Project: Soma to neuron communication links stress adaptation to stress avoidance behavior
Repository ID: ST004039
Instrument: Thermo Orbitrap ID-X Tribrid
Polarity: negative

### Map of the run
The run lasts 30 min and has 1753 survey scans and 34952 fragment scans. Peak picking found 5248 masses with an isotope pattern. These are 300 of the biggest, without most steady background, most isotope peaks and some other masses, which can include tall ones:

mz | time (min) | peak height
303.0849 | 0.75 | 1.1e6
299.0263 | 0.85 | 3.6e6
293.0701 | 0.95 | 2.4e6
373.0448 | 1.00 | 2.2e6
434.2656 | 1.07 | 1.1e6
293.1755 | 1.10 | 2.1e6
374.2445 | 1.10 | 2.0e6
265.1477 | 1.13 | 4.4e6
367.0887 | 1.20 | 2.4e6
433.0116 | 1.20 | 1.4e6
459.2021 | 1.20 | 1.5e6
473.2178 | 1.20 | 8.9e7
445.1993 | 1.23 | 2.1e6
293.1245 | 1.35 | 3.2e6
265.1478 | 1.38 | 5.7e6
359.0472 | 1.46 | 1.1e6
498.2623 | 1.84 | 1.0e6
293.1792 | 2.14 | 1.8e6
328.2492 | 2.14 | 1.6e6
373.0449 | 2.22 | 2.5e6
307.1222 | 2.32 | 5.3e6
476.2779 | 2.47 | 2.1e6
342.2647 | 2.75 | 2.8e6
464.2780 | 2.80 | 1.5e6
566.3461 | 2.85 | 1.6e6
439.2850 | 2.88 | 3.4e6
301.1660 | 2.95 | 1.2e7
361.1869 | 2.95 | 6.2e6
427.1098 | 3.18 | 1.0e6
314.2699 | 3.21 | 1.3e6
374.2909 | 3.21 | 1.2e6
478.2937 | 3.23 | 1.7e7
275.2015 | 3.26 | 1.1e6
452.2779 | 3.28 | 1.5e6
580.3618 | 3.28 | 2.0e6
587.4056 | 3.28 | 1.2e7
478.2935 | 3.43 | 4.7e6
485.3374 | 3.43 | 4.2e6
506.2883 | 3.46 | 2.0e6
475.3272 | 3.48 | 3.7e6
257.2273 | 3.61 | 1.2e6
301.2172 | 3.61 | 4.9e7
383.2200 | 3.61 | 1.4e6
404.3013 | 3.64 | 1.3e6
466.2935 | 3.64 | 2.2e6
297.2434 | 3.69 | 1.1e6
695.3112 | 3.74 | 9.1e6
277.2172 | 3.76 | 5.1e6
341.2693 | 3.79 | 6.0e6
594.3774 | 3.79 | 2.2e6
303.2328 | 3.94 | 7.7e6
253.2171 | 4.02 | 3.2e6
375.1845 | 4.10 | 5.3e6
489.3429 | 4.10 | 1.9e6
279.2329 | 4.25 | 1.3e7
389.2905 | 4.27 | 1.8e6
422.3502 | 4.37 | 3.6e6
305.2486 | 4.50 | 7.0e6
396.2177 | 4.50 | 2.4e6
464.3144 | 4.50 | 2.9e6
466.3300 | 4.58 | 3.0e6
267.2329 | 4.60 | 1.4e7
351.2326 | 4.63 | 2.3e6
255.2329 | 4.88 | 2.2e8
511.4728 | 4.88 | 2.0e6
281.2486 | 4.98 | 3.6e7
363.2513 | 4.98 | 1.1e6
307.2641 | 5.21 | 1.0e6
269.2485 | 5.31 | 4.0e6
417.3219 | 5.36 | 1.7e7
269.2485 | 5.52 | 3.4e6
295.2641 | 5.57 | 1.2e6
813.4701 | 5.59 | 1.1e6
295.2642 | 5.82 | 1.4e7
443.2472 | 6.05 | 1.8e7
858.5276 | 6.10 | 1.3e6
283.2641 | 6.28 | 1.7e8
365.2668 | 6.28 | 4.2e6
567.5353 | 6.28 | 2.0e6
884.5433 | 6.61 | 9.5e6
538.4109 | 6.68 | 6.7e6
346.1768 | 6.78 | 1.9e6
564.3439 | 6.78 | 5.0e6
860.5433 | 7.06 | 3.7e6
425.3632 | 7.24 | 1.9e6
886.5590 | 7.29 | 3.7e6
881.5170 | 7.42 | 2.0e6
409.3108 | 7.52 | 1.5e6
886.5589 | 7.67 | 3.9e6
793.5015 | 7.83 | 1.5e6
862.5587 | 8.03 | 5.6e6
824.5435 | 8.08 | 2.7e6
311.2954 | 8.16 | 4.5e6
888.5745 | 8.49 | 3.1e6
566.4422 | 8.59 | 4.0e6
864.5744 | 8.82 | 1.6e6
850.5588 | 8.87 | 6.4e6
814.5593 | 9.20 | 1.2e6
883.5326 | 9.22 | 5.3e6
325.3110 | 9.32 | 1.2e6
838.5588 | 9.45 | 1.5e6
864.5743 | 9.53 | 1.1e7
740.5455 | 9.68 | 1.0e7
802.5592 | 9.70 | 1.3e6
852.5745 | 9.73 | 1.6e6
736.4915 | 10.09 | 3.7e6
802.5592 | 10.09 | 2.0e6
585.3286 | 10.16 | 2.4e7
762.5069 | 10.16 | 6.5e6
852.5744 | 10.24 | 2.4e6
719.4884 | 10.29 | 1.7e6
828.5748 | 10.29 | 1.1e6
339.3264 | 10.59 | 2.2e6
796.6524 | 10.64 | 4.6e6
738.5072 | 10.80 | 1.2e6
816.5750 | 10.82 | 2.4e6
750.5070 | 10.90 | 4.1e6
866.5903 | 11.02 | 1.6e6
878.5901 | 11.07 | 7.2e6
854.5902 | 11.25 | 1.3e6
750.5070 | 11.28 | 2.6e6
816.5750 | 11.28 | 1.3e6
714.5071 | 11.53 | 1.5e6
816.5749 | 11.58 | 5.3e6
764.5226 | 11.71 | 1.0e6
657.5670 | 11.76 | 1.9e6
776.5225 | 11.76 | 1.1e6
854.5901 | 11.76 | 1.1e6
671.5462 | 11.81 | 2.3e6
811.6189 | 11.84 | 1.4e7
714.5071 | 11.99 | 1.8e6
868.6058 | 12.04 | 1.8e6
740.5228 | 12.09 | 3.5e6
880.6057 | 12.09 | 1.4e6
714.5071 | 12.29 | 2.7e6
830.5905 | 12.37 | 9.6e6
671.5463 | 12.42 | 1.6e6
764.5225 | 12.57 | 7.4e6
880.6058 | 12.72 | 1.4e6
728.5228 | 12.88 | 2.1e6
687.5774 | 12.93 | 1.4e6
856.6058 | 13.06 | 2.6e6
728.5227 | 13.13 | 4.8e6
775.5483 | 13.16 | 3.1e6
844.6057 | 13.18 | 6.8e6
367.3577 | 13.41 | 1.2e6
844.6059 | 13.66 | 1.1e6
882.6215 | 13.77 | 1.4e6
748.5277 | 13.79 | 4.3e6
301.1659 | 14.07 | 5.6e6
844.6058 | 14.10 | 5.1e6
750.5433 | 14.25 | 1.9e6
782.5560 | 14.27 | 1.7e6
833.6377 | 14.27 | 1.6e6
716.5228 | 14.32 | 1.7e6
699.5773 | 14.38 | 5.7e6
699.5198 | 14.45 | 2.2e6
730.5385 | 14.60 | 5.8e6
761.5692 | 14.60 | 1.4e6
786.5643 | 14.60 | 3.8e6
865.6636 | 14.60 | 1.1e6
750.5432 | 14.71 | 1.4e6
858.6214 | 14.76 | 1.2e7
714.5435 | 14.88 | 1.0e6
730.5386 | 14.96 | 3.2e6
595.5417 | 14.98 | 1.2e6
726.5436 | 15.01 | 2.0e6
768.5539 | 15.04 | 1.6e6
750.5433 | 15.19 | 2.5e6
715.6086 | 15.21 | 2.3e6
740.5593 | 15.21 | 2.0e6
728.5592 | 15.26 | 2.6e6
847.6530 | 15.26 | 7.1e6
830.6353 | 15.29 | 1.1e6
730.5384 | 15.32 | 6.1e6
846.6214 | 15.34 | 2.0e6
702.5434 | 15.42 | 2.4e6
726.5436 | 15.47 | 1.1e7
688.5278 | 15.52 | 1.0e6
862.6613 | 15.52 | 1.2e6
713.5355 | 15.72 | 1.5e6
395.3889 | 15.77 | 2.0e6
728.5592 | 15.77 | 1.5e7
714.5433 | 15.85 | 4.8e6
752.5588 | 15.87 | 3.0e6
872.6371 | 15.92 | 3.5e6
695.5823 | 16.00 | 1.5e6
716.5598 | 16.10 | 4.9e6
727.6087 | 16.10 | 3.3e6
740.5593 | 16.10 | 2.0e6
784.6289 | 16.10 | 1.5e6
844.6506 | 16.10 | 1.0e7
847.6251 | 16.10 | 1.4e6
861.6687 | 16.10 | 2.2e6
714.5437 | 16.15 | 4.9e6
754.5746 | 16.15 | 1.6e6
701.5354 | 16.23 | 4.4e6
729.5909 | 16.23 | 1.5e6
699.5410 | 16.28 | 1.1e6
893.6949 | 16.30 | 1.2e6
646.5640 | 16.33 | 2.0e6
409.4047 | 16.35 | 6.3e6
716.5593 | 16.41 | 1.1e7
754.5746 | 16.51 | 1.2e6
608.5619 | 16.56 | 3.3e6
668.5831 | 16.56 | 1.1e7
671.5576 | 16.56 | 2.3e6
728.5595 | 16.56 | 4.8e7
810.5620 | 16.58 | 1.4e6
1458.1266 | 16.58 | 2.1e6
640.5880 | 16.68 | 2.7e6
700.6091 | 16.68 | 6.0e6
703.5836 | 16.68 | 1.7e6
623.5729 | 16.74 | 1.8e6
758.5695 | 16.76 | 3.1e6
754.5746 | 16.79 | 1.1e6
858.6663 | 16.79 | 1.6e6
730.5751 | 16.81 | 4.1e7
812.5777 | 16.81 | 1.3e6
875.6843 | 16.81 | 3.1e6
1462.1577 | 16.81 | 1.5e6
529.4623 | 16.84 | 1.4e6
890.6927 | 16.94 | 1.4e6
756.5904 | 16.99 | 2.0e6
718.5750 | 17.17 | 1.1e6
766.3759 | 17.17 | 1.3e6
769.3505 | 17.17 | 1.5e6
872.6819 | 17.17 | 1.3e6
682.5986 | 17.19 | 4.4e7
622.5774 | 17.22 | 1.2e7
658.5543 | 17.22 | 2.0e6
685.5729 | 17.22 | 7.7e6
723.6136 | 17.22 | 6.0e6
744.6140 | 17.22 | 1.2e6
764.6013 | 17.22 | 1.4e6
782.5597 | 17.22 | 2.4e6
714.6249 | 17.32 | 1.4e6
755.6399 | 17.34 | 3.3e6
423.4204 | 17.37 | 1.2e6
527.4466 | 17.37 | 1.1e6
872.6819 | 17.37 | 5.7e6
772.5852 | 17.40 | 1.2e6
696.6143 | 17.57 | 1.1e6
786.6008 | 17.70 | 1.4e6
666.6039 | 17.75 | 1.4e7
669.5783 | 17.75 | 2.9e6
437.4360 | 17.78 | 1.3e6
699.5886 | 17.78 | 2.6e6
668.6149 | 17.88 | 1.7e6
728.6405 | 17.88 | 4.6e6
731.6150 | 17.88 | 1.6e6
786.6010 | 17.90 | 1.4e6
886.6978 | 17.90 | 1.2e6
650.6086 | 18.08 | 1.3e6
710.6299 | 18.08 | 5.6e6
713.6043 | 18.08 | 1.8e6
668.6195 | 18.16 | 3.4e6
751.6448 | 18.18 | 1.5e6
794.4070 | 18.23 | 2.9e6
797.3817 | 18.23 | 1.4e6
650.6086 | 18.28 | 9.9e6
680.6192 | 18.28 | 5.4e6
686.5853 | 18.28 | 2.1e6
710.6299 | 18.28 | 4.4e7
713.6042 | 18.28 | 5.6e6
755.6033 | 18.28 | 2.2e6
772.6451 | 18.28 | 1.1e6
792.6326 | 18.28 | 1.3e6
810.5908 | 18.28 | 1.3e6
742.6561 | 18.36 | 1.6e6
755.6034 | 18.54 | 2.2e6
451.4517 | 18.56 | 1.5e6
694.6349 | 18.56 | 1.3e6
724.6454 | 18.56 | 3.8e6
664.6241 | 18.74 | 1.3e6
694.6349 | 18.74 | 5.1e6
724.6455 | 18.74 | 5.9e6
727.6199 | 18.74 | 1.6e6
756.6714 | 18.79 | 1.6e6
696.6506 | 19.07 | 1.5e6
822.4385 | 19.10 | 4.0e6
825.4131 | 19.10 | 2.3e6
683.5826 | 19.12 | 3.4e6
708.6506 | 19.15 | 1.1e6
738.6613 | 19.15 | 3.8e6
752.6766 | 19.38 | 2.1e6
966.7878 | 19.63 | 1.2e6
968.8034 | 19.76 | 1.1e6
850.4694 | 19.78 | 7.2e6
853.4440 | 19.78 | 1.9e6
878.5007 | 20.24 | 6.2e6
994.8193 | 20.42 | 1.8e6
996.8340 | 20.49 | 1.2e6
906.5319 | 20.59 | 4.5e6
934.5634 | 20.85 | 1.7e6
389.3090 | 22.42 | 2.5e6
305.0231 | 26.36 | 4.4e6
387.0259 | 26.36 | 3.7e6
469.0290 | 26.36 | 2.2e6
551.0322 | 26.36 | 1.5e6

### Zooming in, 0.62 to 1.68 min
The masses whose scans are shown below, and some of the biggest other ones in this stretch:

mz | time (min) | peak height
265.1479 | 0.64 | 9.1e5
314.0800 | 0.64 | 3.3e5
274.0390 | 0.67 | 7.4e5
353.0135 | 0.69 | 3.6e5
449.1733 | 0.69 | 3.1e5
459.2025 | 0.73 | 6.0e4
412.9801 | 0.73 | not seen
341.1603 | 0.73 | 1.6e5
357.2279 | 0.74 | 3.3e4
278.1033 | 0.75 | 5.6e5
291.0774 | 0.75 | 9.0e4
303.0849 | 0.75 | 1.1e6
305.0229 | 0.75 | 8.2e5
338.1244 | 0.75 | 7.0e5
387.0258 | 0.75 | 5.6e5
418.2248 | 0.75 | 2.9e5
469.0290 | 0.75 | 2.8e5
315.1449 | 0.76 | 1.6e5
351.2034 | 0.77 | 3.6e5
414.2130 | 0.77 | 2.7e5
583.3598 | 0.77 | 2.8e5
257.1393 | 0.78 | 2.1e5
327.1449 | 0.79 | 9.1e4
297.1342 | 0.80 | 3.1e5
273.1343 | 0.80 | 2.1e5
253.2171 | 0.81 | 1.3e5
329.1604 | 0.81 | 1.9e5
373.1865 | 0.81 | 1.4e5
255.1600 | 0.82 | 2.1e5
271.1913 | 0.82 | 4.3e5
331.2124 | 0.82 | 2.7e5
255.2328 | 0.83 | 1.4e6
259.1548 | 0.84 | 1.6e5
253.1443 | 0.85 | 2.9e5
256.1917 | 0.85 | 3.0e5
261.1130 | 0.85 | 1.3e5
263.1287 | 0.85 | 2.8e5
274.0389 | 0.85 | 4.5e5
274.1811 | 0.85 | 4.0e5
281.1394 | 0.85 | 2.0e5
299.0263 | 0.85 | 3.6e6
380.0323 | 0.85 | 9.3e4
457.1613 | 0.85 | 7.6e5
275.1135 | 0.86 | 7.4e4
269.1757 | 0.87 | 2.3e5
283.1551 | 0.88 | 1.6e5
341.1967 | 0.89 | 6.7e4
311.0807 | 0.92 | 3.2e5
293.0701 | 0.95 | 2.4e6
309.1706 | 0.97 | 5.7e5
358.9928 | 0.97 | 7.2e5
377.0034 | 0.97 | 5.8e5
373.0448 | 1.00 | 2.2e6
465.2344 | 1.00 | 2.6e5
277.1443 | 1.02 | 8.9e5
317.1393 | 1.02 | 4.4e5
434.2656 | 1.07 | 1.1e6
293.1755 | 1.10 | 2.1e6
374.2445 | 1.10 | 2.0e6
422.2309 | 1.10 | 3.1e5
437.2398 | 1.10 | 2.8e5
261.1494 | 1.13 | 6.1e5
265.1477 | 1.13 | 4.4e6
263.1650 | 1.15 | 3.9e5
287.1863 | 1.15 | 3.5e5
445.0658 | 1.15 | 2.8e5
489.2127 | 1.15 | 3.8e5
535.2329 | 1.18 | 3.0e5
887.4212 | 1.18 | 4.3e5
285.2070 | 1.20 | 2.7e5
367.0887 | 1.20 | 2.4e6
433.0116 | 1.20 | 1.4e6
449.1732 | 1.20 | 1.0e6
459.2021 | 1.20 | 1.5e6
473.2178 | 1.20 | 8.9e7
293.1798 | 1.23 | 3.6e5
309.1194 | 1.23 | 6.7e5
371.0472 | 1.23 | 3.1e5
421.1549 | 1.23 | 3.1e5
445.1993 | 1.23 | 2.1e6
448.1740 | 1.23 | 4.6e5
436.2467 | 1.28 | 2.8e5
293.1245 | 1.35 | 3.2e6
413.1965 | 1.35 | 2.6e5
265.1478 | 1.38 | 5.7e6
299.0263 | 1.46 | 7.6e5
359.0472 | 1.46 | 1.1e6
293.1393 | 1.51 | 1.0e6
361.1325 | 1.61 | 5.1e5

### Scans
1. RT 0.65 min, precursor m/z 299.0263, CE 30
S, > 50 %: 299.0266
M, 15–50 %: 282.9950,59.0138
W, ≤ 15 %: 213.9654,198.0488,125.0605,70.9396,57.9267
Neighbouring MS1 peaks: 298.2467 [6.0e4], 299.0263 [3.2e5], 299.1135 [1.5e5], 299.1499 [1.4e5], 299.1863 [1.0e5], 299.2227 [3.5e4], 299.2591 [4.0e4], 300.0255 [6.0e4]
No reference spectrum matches. No formula scored well. The spectrum may be mixed.

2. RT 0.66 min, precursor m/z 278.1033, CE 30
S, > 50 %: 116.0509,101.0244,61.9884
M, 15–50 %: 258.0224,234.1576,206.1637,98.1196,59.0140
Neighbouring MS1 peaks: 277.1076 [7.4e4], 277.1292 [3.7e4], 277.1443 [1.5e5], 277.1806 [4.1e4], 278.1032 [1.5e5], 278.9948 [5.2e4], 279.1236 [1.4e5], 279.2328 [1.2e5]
Best ion formula, uncertain: C14H16NO5-. This ion alone may not settle the call.
Peak assignments: m/z 59.0140 C2H3O2- | m/z 101.0244 C4H5O3- (loss of C10H11NO2) | m/z 116.0509 C8H6N- (loss of C6H10O5)

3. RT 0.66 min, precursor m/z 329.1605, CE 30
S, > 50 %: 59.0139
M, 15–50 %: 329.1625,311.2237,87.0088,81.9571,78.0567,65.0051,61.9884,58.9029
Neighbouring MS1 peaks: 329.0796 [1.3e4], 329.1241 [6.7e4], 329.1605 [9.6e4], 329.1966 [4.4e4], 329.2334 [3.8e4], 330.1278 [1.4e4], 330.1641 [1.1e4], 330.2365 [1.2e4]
Ion formula C16H25O7-; adduct and structure open. A better scan would help confirm this. The spectrum may be mixed.
Peak assignments: m/z 59.0139 C2H3O2- | m/z 87.0088 C3H3O3- | m/z 329.1625 C16H25O7- precursor

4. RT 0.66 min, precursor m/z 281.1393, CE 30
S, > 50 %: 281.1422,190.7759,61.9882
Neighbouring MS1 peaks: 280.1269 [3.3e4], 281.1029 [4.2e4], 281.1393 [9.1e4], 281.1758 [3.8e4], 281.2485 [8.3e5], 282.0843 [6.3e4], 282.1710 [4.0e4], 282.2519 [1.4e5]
Best ion formula, uncertain: C15H21O5-. A better scan would help confirm this. The spectrum may be mixed.

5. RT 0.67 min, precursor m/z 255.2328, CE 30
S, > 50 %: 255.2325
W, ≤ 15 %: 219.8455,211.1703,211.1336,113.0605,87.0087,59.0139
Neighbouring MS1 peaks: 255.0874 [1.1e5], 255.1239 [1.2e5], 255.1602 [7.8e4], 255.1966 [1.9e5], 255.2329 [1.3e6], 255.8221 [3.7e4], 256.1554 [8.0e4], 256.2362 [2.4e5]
Likely formula C16H32O2 ([M-H]-, ion C16H31O2-).

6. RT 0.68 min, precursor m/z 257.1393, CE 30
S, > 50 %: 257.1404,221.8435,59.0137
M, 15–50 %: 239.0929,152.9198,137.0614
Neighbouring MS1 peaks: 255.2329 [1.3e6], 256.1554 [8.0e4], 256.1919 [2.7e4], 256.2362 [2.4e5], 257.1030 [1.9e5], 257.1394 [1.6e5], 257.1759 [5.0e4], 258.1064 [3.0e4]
Ion formula C13H21O5-; adduct and structure open.
Peak assignments: m/z 59.0137 C2H3O2- (loss of C11H18O3) | m/z 137.0614 C8H9O2- (loss of C5H12O3) | m/z 257.1404 C13H21O5- precursor

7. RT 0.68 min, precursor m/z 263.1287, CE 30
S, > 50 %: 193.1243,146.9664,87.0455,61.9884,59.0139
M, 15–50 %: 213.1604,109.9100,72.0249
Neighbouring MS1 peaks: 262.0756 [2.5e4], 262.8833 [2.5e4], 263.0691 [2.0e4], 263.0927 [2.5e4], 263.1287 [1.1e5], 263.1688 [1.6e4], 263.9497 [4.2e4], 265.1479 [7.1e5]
Ion formula C15H19O4-; adduct and structure open. A better scan would help confirm this. The spectrum may be mixed.
Peak assignments: m/z 59.0139 C2H3O2- | m/z 87.0455 C4H7O2- (loss of C11H12O2) | m/z 193.1243 C12H17O2- (loss of C3H2O2)

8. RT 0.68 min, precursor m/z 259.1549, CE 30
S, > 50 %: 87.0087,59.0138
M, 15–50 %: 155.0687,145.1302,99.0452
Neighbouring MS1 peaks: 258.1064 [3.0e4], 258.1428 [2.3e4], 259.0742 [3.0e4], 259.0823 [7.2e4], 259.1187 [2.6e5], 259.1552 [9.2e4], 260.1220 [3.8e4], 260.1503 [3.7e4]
Likely formula C13H24O5 ([M-H]-, ion C13H23O5-). The spectrum may be mixed.
Peak assignments: m/z 59.0138 C2H3O2- | m/z 87.0087 C3H3O3- (loss of C10H20O2) | m/z 99.0452 C5H7O2- (loss of C8H16O3)

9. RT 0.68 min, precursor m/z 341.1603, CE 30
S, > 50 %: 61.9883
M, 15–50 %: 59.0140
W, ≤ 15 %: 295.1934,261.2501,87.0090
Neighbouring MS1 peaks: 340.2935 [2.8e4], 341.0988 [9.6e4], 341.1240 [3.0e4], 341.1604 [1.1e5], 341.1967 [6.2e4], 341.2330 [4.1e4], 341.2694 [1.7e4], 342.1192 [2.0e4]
Best ion formula, uncertain: C17H25O7-. A better scan would help confirm this. Some main peaks are unassigned, so the spectrum may be mixed. The spectrum may be mixed.

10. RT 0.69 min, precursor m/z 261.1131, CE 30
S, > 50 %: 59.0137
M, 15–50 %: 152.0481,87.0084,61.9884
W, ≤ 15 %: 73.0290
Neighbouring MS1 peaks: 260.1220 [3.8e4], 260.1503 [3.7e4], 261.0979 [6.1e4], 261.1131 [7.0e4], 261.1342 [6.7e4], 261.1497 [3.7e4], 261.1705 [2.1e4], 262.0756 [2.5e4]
Ion formula C15H17O4-; adduct and structure open.
Peak assignments: m/z 59.0137 C2H3O2- | m/z 73.0290 C3H5O2- (loss of C12H12O2) | m/z 87.0084 C3H3O3- (loss of C12H14O) | m/z 152.0481 C8H8O3-•

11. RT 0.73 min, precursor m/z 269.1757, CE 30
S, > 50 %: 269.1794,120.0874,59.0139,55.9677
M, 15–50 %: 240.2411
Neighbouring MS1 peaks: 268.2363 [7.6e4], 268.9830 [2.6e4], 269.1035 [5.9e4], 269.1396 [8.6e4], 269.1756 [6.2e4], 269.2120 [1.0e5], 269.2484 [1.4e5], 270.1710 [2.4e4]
Best ion formula, uncertain: C15H25O4-. The spectrum may be mixed.

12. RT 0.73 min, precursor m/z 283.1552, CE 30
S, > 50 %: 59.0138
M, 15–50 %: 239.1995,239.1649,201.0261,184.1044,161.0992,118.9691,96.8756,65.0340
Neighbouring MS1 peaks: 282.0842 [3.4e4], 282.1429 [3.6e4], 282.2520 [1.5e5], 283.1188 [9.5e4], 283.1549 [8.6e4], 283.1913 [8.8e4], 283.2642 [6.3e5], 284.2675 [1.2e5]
Ion formula C15H23O5-; adduct and structure open. A better scan would help confirm this. The spectrum may be mixed.

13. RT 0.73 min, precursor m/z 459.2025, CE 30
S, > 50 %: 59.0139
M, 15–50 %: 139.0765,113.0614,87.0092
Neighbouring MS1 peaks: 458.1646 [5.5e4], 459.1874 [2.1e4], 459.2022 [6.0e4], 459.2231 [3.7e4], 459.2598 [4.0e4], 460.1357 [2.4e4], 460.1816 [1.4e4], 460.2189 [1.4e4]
Best ion formula, uncertain: C25H31O8-. A better scan would help confirm this. The spectrum may be mixed.
Peak assignments: m/z 59.0139 C2H3O2- | m/z 87.0092 C3H3O3- | m/z 113.0614 C6H9O2- | m/z 139.0765 C8H11O2-

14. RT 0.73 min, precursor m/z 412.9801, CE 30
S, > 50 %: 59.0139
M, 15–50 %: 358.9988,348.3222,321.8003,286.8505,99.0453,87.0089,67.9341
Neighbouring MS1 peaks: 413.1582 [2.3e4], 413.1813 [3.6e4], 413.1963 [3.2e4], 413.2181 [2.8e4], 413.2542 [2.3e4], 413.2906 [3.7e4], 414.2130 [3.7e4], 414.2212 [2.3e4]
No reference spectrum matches. No formula scored well.

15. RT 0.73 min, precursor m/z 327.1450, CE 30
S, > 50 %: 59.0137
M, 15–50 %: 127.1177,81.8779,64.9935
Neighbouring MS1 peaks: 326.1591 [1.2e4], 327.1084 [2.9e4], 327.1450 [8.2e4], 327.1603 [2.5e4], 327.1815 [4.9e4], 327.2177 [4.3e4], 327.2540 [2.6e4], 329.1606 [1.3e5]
Best ion formula, uncertain: C16H23O7-. A better scan would help confirm this. The spectrum may be mixed.
Peak assignments: m/z 59.0137 C2H3O2-

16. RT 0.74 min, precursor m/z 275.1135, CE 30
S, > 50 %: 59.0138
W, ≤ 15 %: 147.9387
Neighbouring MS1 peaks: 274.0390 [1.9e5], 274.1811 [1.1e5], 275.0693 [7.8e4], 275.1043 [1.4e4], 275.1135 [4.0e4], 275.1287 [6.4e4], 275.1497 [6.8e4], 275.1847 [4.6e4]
Ion formula C12H19O7-; adduct and structure open. A better scan would help confirm this. The spectrum may be mixed.
Peak assignments: m/z 59.0138 C2H3O2-

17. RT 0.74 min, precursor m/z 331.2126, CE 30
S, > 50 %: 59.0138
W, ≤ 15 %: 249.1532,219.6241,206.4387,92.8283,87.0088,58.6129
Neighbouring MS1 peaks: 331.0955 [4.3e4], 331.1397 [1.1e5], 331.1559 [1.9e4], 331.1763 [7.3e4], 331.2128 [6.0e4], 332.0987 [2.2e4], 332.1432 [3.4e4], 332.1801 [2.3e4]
Best ion formula, uncertain: C17H31O6-. This ion alone may not settle the call. The spectrum may be mixed.
Peak assignments: m/z 59.0138 C2H3O2- | m/z 87.0088 C3H3O3-

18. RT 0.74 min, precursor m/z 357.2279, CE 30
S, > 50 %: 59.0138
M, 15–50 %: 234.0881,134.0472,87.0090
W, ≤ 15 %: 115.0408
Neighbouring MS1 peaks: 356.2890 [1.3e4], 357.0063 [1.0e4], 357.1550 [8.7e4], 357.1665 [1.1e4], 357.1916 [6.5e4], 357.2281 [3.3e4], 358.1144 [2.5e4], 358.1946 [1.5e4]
Ion formula C19H33O6-; adduct and structure open.
Peak assignments: m/z 59.0138 C2H3O2- | m/z 87.0090 C3H3O3- | m/z 115.0408 C5H7O3-

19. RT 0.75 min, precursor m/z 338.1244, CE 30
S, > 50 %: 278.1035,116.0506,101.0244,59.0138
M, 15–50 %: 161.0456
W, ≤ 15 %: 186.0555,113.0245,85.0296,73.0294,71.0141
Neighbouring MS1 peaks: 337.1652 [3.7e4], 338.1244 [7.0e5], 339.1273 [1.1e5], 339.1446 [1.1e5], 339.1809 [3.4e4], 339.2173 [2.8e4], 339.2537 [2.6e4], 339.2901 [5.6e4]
Ion formula C16H20NO7-; adduct and structure open.
Peak assignments: m/z 59.0138 C2H3O2- | m/z 71.0141 C3H3O2- | m/z 73.0294 C3H5O2- | m/z 85.0296 C4H5O2- | m/z 101.0244 C4H5O3- | m/z 113.0245 C5H5O3- | m/z 116.0506 C8H6N- | m/z 161.0456 C6H9O5- (loss of C10H11NO2) | m/z 186.0555 C11H8NO2- (loss of C5H12O5) | m/z 278.1035 C14H16NO5- (loss of C2H4O2)

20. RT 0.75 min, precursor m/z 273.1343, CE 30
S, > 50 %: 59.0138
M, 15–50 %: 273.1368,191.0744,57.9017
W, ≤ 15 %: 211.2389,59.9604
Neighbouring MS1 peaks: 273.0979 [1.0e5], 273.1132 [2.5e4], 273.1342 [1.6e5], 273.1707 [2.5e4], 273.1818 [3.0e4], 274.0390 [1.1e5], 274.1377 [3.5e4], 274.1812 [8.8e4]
Ion formula C13H21O6-; adduct and structure open. A better scan would help confirm this. The spectrum may be mixed.
Peak assignments: m/z 59.0138 C2H3O2- | m/z 273.1368 C13H21O6- precursor

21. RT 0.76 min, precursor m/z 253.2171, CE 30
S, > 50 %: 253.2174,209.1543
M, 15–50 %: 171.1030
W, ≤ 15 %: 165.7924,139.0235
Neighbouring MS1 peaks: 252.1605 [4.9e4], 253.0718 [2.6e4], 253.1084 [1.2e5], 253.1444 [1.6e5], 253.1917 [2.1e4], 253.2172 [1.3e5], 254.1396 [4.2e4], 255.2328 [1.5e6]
Likely formula C16H30O2 ([M-H]-, ion C16H29O2-). The spectrum may be mixed.
Peak assignments: m/z 209.1543 C13H21O2- (loss of C3H8) | m/z 253.2174 C16H29O2- precursor

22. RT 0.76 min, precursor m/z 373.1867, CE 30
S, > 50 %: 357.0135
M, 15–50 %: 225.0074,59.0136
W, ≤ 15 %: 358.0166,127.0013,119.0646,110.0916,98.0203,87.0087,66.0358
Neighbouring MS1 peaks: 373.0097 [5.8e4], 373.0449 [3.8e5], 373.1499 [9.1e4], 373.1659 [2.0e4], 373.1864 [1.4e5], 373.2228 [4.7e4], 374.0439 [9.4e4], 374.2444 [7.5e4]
Best ion formula, uncertain: C18H29O8-. A better scan would help confirm this. Some main peaks are unassigned, so the spectrum may be mixed. The spectrum may be mixed.

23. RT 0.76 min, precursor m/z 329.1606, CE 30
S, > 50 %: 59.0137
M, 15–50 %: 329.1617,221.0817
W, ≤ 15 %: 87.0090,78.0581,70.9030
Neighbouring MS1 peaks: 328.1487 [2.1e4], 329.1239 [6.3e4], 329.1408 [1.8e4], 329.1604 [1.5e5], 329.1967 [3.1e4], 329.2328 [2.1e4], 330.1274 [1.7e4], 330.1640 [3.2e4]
Best ion formula, uncertain: C16H25O7-. A better scan would help confirm this. The spectrum may be mixed.
Peak assignments: m/z 59.0137 C2H3O2- | m/z 87.0090 C3H3O3- | m/z 329.1617 C16H25O7- precursor

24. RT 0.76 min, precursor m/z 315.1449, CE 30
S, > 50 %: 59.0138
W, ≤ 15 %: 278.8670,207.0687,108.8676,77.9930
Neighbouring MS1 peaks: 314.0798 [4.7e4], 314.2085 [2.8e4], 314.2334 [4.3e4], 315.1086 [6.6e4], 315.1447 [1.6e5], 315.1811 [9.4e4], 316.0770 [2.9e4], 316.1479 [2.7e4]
Ion formula C15H23O7-; adduct and structure open. A better scan would help confirm this. The spectrum may be mixed.
Peak assignments: m/z 59.0138 C2H3O2-

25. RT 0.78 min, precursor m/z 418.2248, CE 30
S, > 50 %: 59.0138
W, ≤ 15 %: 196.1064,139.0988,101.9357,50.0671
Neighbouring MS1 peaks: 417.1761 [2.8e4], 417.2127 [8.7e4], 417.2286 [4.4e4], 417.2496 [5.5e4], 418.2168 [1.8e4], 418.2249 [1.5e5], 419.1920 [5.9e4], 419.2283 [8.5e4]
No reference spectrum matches. No formula scored well.

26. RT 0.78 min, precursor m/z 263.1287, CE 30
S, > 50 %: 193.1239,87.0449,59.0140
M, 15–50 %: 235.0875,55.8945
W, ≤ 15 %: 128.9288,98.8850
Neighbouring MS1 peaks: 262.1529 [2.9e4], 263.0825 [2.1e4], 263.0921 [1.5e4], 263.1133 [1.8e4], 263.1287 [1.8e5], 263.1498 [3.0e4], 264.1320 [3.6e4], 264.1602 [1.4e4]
Ion formula C15H19O4-; adduct and structure open.
Peak assignments: m/z 59.0140 C2H3O2- | m/z 87.0449 C4H7O2- (loss of C11H12O2) | m/z 193.1239 C12H17O2- (loss of C3H2O2)

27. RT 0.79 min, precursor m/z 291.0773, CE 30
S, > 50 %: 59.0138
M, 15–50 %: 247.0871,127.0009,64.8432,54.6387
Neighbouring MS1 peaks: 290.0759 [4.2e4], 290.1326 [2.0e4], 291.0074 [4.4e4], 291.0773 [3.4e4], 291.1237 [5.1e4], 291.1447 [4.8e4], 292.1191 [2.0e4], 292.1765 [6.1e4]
Best ion formula, uncertain: C17H11N2O3-. The spectrum may be mixed.
Peak assignments: m/z 59.0138 C2H3O2- | m/z 247.0871 C16H11N2O- (loss of CO2)
Ranked candidates for C17H12N2O3 [M-H]-: 3-hydroxy-4-phenyldiazenylnaphthalene-2-carboxylic acid, O=C(O)c1cc2ccccc2c(N=Nc2ccccc2)c1O: 0.26 | O=C(O)Cc1c2ccccc2n2c1[nH]c(=O)c1ccccc12: 0.07 | something else: 0.67

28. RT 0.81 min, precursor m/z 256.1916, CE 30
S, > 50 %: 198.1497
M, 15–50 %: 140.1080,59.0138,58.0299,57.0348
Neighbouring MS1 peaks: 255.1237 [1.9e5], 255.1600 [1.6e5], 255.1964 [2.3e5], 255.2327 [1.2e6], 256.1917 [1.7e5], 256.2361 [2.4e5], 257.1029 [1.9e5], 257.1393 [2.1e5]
Ion formula C14H26NO3-; adduct and structure open.
Peak assignments: m/z 57.0348 C3H5O- (loss of C11H21NO2) | m/z 58.0299 C2H4NO- (loss of C12H22O2) | m/z 59.0138 C2H3O2- (loss of C12H23NO) | m/z 140.1080 C8H14NO- (loss of C6H12O2) | m/z 198.1497 C11H20NO2- (loss of C3H6O)

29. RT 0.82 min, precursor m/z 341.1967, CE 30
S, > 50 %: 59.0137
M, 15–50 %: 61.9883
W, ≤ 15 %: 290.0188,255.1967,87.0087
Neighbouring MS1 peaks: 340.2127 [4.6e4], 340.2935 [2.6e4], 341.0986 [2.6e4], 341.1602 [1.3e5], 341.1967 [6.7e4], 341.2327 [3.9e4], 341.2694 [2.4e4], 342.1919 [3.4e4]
Ion formula C18H29O6-; adduct and structure open.
Peak assignments: m/z 59.0137 C2H3O2- | m/z 87.0087 C3H3O3- | m/z 255.1967 C15H27O3- (loss of C3H2O3)

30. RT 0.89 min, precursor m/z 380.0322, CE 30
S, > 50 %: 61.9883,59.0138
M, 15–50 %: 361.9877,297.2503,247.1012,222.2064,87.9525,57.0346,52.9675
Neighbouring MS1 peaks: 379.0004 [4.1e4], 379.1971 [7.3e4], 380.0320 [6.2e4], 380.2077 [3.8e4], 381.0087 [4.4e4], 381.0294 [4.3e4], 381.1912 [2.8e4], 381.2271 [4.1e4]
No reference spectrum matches. Candidate ion formulas, none certain: C20H11ClNO5- 0.20. The spectrum may be mixed.

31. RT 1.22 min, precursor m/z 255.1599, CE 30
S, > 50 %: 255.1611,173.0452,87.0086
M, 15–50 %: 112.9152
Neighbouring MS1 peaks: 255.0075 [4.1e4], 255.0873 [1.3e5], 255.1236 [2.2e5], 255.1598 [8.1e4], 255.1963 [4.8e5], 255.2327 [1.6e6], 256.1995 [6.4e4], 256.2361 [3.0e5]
Best ion formula, uncertain: C14H23O4-. A better scan would help confirm this. The spectrum may be mixed.

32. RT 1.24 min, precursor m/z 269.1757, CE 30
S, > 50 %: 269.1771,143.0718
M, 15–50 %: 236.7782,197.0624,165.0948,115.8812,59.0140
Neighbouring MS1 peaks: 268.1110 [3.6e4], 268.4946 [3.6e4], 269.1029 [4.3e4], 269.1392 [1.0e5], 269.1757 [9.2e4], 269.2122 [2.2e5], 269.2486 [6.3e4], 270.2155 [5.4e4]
Best ion formula, uncertain: C15H25O4-. The spectrum may be mixed.

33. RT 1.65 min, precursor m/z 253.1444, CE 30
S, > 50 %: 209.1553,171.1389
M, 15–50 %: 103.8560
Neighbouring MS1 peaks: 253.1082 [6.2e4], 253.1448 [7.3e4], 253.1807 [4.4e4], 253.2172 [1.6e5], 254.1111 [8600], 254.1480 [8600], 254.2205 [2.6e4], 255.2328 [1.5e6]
Likely formula C14H22O4 ([M-H]-, ion C14H21O4-). The spectrum may be mixed.
Peak assignments: m/z 171.1389 C10H19O2- (loss of C4H2O2) | m/z 209.1553 C13H21O2- (loss of CO2)
Ranked candidates for C14H22O4 [M-H]-: C=C1C(=O)OC(CCCCCCCC)C1C(=O)O: 0.26 | 4-methyl-2-octyl-5-oxo-2H-furan-3-carboxylic acid, CCCCCCCCC1OC(=O)C(C)=C1C(=O)O: 0.04 | something else: 0.70

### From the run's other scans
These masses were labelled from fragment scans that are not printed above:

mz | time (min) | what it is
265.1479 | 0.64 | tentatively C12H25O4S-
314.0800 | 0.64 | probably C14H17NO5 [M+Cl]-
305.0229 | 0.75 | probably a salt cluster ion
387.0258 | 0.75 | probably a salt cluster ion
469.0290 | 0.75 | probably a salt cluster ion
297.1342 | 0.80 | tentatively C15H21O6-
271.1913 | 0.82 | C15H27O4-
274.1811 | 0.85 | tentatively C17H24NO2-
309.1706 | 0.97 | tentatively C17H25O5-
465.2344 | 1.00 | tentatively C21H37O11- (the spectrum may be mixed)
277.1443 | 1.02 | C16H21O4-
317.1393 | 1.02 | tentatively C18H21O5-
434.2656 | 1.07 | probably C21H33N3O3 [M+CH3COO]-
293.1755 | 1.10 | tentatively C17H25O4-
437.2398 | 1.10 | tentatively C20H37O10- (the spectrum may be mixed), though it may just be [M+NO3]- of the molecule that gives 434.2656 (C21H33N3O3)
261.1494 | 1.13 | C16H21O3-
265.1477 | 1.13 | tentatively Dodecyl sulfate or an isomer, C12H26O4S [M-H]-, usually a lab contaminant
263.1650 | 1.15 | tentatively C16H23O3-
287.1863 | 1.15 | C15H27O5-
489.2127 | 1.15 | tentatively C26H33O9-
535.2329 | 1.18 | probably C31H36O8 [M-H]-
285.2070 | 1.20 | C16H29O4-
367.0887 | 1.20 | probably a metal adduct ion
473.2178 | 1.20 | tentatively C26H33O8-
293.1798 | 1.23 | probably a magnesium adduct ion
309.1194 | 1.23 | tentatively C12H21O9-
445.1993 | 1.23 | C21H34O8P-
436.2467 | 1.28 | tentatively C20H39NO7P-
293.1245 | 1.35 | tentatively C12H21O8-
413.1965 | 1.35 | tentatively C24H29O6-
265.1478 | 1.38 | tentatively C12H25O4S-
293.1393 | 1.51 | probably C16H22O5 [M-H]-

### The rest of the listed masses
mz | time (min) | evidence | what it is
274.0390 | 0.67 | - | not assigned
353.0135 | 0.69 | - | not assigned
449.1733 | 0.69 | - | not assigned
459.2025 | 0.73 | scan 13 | tentatively C25H31O8- (the spectrum may be mixed)
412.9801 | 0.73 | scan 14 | not assigned
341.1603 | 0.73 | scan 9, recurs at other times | tentatively C17H25O7- (the spectrum may be mixed) (perhaps background, or a peak's tail)
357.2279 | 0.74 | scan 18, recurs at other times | C19H33O6- (perhaps background, or a peak's tail)
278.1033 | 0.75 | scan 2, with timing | C14H16NO5-, probably an in-source fragment of the molecule that gives 338.1244 (C16H20NO7-)
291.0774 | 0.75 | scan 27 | tentatively C17H11N2O3- (the spectrum may be mixed)
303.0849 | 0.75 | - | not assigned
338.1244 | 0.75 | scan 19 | C16H20NO7-
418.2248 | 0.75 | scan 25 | not assigned
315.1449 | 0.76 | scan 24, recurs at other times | probably C15H23O7- (the spectrum may be mixed) (perhaps background, or a peak's tail)
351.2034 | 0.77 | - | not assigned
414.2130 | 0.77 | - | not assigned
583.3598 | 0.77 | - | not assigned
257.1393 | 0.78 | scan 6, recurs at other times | C13H21O5- (perhaps background, or a peak's tail)
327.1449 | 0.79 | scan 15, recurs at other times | tentatively C16H23O7- (the spectrum may be mixed) (perhaps background, or a peak's tail)
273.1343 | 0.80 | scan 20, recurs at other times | probably C13H21O6- (the spectrum may be mixed) (perhaps background, or a peak's tail)
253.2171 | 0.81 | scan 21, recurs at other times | probably C16H30O2 [M-H]- (the spectrum may be mixed) (perhaps background, or a peak's tail)
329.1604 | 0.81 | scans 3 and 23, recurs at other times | probably C16H25O7- (the spectrum may be mixed) (perhaps background, or a peak's tail)
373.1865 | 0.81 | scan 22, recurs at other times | tentatively C18H29O8- (the spectrum may be mixed) (perhaps background, or a peak's tail)
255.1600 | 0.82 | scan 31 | tentatively C14H23O4- (the spectrum may be mixed)
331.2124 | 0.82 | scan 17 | tentatively C17H31O6- (the spectrum may be mixed)
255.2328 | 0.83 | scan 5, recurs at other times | probably C16H32O2 [M-H]- (perhaps background, or a peak's tail)
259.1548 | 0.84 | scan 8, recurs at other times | probably C13H24O5 [M-H]- (the spectrum may be mixed) (perhaps background, or a peak's tail)
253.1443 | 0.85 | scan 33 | probably C14H22O4 [M-H]- (the spectrum may be mixed)
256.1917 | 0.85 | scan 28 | C14H26NO3-
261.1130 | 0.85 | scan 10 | C15H17O4-
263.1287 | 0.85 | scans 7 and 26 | probably C15H19O4- (the spectrum may be mixed)
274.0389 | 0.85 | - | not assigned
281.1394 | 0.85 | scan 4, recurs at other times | tentatively C15H21O5- (the spectrum may be mixed) (perhaps background, or a peak's tail)
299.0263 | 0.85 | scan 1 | not assigned
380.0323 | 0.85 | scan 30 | not assigned
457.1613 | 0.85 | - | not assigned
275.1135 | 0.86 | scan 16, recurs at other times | probably C12H19O7- (the spectrum may be mixed) (perhaps background, or a peak's tail)
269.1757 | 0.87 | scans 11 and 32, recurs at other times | tentatively C15H25O4- (the spectrum may be mixed) (perhaps background, or a peak's tail)
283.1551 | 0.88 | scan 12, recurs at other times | probably C15H23O5- (the spectrum may be mixed) (perhaps background, or a peak's tail)
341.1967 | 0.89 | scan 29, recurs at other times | C18H29O6- (perhaps background, or a peak's tail)
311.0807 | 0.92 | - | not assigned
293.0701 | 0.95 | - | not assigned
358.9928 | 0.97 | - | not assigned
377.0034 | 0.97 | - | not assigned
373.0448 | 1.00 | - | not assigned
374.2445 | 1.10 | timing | probably [M-H]- of the molecule that gives 434.2656 (C21H33N3O3)
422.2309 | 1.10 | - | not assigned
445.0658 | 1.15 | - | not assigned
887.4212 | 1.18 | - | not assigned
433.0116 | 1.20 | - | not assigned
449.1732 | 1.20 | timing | probably [M+Cl]- of the molecule that gives 473.2178 (tentatively C24H30O6)
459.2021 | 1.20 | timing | probably [M+HCOO]- of the molecule that gives 473.2178 (tentatively C24H30O6)
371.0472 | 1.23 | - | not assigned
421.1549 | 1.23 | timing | probably [M+Cl]- of the molecule that gives 445.1993 (C19H31O6P)
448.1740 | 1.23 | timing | probably [M+NO3]- of the molecule that gives 445.1993 (C19H31O6P)
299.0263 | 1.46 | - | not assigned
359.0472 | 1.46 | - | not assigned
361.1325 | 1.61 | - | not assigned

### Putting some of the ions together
- At 1.07 min, 2 masses probably come from one molecule, C21H33N3O3: 434.2656 [M+CH3COO]- and 374.2445 [M-H]-.
- At 1.20 min, 3 masses probably come from one molecule, C24H30O6: 473.2178 [M+CH3COO]-, 459.2021 [M+HCOO]- and 449.1732 [M+Cl]-.
- At 1.23 min, 3 masses probably come from one molecule, C19H31O6P: 445.1993 [M+CH3COO]-, 421.1549 [M+Cl]- and 448.1740 [M+NO3]-.